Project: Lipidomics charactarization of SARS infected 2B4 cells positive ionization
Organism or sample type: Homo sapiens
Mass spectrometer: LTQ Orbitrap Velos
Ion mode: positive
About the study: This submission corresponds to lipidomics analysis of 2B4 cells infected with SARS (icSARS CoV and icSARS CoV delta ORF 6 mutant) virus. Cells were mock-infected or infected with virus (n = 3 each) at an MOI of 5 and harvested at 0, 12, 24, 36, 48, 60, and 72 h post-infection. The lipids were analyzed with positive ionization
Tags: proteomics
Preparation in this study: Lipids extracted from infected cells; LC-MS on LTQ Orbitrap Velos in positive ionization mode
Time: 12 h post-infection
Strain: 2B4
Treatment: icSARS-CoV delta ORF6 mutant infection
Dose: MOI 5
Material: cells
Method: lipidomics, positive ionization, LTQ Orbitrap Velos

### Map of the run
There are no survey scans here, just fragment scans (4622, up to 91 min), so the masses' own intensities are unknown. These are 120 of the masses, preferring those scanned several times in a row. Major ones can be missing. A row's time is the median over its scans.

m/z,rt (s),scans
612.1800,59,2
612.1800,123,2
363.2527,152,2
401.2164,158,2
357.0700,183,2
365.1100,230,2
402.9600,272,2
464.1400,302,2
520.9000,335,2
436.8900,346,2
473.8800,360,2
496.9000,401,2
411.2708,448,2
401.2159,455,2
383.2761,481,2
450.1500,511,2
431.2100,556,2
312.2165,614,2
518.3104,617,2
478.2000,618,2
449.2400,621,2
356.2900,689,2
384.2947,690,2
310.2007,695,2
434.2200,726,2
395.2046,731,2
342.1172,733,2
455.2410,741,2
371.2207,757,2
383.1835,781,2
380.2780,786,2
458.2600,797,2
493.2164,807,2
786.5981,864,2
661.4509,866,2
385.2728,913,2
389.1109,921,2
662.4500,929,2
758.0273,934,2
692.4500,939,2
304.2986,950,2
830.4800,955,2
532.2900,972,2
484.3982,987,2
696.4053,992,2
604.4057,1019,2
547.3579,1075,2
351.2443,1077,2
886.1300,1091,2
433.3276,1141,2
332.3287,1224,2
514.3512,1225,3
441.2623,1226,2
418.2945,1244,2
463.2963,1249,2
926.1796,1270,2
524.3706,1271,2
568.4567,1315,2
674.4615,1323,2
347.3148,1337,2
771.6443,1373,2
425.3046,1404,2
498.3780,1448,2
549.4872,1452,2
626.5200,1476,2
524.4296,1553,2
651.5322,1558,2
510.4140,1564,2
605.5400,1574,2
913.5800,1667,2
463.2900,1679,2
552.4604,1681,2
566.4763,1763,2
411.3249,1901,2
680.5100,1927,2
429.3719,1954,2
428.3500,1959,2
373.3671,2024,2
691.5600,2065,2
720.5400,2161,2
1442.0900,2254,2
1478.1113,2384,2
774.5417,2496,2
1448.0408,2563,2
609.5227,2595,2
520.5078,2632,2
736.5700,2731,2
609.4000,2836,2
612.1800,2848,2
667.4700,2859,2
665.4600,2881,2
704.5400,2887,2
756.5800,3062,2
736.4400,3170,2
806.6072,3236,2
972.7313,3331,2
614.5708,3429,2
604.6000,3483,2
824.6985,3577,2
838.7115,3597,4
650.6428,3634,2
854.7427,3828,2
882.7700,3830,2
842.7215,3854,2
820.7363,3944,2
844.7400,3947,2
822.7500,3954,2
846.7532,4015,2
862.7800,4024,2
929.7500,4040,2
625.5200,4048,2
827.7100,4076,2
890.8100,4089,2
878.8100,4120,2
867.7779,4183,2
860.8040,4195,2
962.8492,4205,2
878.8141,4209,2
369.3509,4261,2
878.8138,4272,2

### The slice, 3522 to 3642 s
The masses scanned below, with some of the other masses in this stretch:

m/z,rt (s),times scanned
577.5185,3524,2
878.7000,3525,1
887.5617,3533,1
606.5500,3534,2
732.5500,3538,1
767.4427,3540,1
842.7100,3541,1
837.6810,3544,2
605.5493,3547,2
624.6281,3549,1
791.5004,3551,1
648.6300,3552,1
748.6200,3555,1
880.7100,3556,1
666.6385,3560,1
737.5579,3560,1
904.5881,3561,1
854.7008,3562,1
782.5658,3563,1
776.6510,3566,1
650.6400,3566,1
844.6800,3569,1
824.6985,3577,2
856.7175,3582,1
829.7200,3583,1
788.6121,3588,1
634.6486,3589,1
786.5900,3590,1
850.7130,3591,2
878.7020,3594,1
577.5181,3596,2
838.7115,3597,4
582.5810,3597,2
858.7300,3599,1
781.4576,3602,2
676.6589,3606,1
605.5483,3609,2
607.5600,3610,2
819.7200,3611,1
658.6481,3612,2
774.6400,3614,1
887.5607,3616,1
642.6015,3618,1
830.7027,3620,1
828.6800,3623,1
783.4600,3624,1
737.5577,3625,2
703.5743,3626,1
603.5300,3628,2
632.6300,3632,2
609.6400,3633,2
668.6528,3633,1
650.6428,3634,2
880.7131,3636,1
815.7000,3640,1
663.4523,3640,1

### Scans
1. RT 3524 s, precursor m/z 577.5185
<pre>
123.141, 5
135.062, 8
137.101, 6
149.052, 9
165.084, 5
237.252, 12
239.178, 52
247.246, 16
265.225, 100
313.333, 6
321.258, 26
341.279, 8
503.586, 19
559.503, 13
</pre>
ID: The ion is C37H69O4+. This scan alone may not settle the call.

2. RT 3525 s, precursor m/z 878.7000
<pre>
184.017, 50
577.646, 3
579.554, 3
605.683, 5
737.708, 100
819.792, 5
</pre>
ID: Tentative composition C52H97NO7P+. This scan alone may not settle the call.

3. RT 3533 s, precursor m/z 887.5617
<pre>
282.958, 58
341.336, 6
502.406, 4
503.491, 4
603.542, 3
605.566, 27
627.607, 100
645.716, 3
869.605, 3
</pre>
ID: Ion C45H85NaO13P+, likely [M+Na]+ of C45H85O13P; structure open. Likely class: Glycerophospholipids. This scan alone may not settle the call.

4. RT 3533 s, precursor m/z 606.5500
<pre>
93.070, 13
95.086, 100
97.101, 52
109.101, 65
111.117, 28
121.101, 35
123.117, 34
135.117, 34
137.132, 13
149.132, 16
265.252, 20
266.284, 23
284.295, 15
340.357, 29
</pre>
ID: Small ions: 135.117 C10H15+, 121.101 C9H13+, 109.101 C8H13+, 97.101 C7H13+, 95.086 C7H11+.

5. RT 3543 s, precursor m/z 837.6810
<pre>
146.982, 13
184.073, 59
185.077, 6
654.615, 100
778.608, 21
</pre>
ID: Losses from the precursor: C3H9N to 778.608. Likely the lipid SM 42:1;O2 (C47H95N2O6P, [M+Na]+).

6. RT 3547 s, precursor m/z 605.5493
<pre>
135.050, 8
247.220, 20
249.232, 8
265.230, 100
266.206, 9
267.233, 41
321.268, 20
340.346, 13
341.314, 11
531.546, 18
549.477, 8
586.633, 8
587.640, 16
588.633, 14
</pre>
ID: The ion is C39H73O4+. This scan alone may not settle the call.

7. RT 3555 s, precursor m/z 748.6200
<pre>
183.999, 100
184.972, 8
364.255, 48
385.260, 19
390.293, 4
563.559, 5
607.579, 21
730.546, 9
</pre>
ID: Tentative composition C42H87NO7P+. This scan alone may not settle the call.

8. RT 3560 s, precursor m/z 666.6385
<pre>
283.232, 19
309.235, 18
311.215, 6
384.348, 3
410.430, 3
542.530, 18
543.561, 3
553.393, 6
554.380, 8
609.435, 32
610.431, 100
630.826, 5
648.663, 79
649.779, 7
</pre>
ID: Tentative composition C42H84NO4+. Some main peaks are unassigned, so the spectrum may be mixed.

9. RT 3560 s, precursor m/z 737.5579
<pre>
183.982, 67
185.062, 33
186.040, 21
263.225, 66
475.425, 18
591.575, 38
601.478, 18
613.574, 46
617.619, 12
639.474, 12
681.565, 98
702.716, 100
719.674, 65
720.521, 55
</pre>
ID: Tentative composition C42H78N2O6P+. This scan alone may not settle the call.

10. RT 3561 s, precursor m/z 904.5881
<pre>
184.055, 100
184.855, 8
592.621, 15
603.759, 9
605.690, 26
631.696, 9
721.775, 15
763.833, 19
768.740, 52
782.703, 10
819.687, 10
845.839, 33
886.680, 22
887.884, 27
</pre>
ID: Tentative composition C47H87NO13P+. Some main peaks are unassigned, so the spectrum may be mixed.

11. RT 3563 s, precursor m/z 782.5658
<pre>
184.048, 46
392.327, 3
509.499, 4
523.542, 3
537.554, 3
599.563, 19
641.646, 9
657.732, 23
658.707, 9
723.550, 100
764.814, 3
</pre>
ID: Tentatively the lipid PC O-34:2;O (C42H82NO8P, [M+Na]+). This scan alone may not settle the call.

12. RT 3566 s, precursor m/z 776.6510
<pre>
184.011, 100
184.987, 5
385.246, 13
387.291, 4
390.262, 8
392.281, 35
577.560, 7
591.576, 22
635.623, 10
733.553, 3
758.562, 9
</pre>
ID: Tentative composition C44H91NO7P+. Some main peaks are unassigned, so the spectrum may be mixed.

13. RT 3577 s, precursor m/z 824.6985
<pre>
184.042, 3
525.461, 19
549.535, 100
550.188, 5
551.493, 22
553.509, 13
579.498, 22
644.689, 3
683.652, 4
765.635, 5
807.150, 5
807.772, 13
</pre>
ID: Tentative composition C49H94NO8+. This scan alone may not settle the call.

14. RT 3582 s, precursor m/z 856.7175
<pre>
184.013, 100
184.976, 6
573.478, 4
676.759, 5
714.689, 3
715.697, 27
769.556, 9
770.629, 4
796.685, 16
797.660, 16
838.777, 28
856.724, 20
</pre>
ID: Tentative composition C50H98NO9+. This scan alone may not settle the call. Some main peaks are unassigned, so the spectrum may be mixed.

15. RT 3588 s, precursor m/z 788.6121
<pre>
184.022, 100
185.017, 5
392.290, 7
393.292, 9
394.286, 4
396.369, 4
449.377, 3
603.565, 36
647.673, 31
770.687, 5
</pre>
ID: Tentative composition C44H87NO8P+. This scan alone may not settle the call.

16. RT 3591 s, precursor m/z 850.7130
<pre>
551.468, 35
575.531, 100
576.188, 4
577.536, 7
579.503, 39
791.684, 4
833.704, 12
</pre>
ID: Tentative composition C51H96NO8+. This scan alone may not settle the call.

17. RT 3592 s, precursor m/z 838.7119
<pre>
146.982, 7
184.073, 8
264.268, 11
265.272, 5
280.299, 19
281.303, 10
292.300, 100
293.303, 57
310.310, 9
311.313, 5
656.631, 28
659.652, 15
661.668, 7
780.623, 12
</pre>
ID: Tentatively the lipid HexCer 44:2;O2 (C50H95NO8, [M+H]+).

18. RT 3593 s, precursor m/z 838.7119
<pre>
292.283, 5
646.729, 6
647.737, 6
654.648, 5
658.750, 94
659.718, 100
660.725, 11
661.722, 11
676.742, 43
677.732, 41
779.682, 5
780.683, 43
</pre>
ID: The ion is C50H96NO8+. This scan alone may not settle the call.

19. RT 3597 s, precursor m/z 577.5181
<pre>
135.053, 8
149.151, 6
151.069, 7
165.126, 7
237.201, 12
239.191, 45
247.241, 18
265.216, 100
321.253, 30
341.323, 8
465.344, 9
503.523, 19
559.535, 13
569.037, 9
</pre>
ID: Tentative composition C37H69O4+.

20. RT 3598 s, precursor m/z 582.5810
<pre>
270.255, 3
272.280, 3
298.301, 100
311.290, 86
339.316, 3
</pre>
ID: The ion is C37H76NO3+. This scan alone may not settle the call.

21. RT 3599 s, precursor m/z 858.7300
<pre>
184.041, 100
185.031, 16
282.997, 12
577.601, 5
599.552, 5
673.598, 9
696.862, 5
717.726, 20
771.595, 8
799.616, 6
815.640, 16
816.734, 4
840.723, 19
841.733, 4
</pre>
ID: Losses from the precursor: H2O to 840.723. Tentative composition C50H98NO9+. The selected precursor is its M+2 isotope peak.

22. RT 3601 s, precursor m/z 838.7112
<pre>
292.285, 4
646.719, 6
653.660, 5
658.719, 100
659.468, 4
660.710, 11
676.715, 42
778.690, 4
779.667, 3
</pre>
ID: Ion C50H96NO8+, likely [M+H]+ of C50H95NO8; structure open. This scan alone may not settle the call.

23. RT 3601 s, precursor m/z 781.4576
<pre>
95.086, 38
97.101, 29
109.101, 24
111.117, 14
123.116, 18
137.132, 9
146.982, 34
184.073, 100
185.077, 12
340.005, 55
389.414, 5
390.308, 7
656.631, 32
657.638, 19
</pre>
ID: Small ions: 123.116 C9H15+, 111.117 C8H15+, 109.101 C8H13+, 97.101 C7H13+, 95.086 C7H11+.

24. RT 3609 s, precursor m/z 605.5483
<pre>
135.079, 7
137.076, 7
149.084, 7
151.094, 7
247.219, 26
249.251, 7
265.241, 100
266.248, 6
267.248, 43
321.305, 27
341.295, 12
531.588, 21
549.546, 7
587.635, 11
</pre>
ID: The ion is C39H73O4+. This scan alone may not settle the call.

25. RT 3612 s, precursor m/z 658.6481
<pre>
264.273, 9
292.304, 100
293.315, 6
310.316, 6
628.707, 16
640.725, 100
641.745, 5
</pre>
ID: Tentative composition C44H84NO2+. This scan alone may not settle the call. Some main peaks are unassigned, so the spectrum may be mixed.

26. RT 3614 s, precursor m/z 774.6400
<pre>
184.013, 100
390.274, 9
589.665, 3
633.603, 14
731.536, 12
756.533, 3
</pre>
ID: Likely the lipid PC O-36:1 (C44H88NO7P, [M+H]+). This scan alone may not settle the call.

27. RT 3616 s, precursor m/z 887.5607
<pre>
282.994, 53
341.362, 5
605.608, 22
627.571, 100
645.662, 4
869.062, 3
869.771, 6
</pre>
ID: Likely the lipid PI 38:4 (C47H83O13P, [M+H]+). This scan alone may not settle the call.

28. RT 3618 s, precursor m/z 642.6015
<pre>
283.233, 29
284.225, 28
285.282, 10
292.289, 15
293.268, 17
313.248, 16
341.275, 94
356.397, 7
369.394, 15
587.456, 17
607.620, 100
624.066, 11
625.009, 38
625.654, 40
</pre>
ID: Tentative composition C39H80NO5+. Some main peaks are unassigned, so the spectrum may be mixed.

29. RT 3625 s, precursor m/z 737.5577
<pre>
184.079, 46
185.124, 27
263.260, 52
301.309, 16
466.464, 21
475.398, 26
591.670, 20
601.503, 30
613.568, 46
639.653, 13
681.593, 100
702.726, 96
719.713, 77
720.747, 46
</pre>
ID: Tentative composition C42H78N2O6P+. This scan alone may not settle the call. Some main peaks are unassigned, so the spectrum may be mixed.

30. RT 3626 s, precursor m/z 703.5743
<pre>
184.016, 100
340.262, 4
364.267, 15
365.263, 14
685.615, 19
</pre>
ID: Ranked ion formulas (unconfirmed): C39H80N2O6P+, score 0.62. If right, neutral C39H79N2O6P, [M+H]+.

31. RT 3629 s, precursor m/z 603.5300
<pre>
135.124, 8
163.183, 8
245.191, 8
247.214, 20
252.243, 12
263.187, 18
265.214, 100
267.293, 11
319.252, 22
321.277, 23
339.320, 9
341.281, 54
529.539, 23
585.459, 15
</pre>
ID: Tentative composition C39H71O4+. This scan alone may not settle the call.

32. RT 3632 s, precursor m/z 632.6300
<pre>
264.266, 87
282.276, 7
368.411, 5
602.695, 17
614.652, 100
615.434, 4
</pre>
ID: Tentative composition C42H82NO2+. This scan alone may not settle the call. Some main peaks are unassigned, so the spectrum may be mixed.

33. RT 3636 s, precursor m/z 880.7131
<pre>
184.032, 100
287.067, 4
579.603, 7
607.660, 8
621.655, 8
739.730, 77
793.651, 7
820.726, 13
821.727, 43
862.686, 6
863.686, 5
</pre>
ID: Tentative composition C52H99NO7P+.

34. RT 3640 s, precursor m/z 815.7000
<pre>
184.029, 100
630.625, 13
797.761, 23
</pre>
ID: Tentative composition C47H96N2O6P+.

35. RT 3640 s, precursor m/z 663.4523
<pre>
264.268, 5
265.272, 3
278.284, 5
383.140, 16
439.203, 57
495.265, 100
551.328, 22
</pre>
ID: Likely Tris(2,4-di-tert-butylphenyl)phosphate, CC(C)(C)c1ccc(OP(=O)(Oc2ccc(C(C)(C)C)cc2C(C)(C)C)Oc2ccc(C(C)(C)C)cc2C(C)(C)C)c(C(C)(C)C)c1 or a close isomer (C42H63O4P, [M+H]+). Likely class: Organic phosphoric acids and derivatives.
Ranked candidates for C42H63O4P [M+H]+: 0.38 Tris(2,4-di-tert-butylphenyl)phosphate, CC(C)(C)c1ccc(OP(=O)(Oc2ccc(C(C)(C)C)cc2C(C)(C)C)Oc2ccc(C(C)(C)C)cc2C(C)(C)C)c(C(C)(C)C)c1 | 0.04 tris(3,5-ditert-butylphenyl) phosphate, CC(C)(C)c1cc(OP(=O)(Oc2cc(C(C)(C)C)cc(C(C)(C)C)c2)Oc2cc(C(C)(C)C)cc(C(C)(C)C)c2)cc(C(C)(C)C)c1 | 0.58 not listed

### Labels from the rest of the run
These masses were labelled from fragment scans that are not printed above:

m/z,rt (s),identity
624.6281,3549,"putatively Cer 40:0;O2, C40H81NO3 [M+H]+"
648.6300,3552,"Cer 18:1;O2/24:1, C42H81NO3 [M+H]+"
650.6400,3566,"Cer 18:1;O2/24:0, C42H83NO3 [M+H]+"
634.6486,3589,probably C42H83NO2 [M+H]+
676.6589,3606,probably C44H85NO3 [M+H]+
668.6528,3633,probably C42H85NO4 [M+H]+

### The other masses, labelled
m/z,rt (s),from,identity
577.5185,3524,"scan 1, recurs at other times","probably C37H69O4+ (perhaps background, or a peak's tail)"
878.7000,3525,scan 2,tentatively C52H97NO7P+
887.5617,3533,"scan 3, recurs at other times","probably C45H85O13P [M+Na]+ (perhaps background, or a peak's tail)"
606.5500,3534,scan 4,not assigned
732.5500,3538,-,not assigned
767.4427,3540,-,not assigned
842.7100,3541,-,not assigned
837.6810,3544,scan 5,"likely SM 42:1;O2, C47H95N2O6P [M+Na]+"
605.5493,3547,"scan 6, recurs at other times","probably C39H73O4+ (perhaps background, or a peak's tail)"
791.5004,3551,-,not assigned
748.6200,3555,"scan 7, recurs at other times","tentatively C42H87NO7P+ (perhaps background, or a peak's tail)"
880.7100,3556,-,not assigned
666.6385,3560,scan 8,tentatively C42H84NO4+ (the spectrum may be mixed)
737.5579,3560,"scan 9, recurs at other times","tentatively C42H78N2O6P+ (perhaps background, or a peak's tail)"
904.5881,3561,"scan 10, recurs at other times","tentatively C47H87NO13P+ (the spectrum may be mixed) (perhaps background, or a peak's tail)"
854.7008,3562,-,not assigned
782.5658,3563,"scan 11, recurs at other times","tentatively PC O-34:2;O, C42H82NO8P [M+Na]+ (perhaps background, or a peak's tail)"
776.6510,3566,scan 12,tentatively C44H91NO7P+ (the spectrum may be mixed)
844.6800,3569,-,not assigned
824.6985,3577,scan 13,tentatively C49H94NO8+
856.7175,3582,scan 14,tentatively C50H98NO9+ (the spectrum may be mixed)
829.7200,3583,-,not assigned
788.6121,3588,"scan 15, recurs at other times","tentatively C44H87NO8P+ (perhaps background, or a peak's tail)"
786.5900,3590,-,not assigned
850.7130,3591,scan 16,tentatively C51H96NO8+
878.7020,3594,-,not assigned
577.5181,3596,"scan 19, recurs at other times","tentatively C37H69O4+ (perhaps background, or a peak's tail)"
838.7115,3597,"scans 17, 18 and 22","tentatively HexCer 44:2;O2, C50H95NO8 [M+H]+"
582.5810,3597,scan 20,probably C37H76NO3+
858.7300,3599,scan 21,perhaps an isotope peak of C50H98NO9+
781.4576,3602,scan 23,not assigned
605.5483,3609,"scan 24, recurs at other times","probably C39H73O4+ (perhaps background, or a peak's tail)"
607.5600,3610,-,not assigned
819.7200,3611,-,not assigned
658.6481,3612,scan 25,tentatively C44H84NO2+ (the spectrum may be mixed)
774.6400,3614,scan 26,"likely PC O-36:1, C44H88NO7P [M+H]+"
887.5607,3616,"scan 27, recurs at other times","likely PI 38:4, C47H83O13P [M+H]+ (perhaps background, or a peak's tail)"
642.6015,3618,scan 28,tentatively C39H80NO5+ (the spectrum may be mixed)
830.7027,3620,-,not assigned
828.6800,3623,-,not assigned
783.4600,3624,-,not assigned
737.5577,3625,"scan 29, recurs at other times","tentatively C42H78N2O6P+ (the spectrum may be mixed) (perhaps background, or a peak's tail)"
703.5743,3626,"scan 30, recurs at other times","not assigned (perhaps background, or a peak's tail)"
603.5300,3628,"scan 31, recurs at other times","tentatively C39H71O4+ (perhaps background, or a peak's tail)"
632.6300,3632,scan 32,tentatively C42H82NO2+ (the spectrum may be mixed)
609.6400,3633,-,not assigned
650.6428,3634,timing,probably [M+H-H2O]+ of the molecule that gives 668.6528 (C42H85NO4)
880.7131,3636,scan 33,tentatively C52H99NO7P+
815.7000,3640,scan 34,tentatively C47H96N2O6P+
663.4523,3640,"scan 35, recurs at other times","likely Tris(2,4-di-tert-butylphenyl)phosphate or an isomer, C42H63O4P [M+H]+, usually a lab contaminant (perhaps background, or a peak's tail)"

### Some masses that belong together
- At 3633 s, 2 masses probably come from one molecule, C42H85NO4: 668.6528 [M+H]+ and 650.6428 [M+H-H2O]+.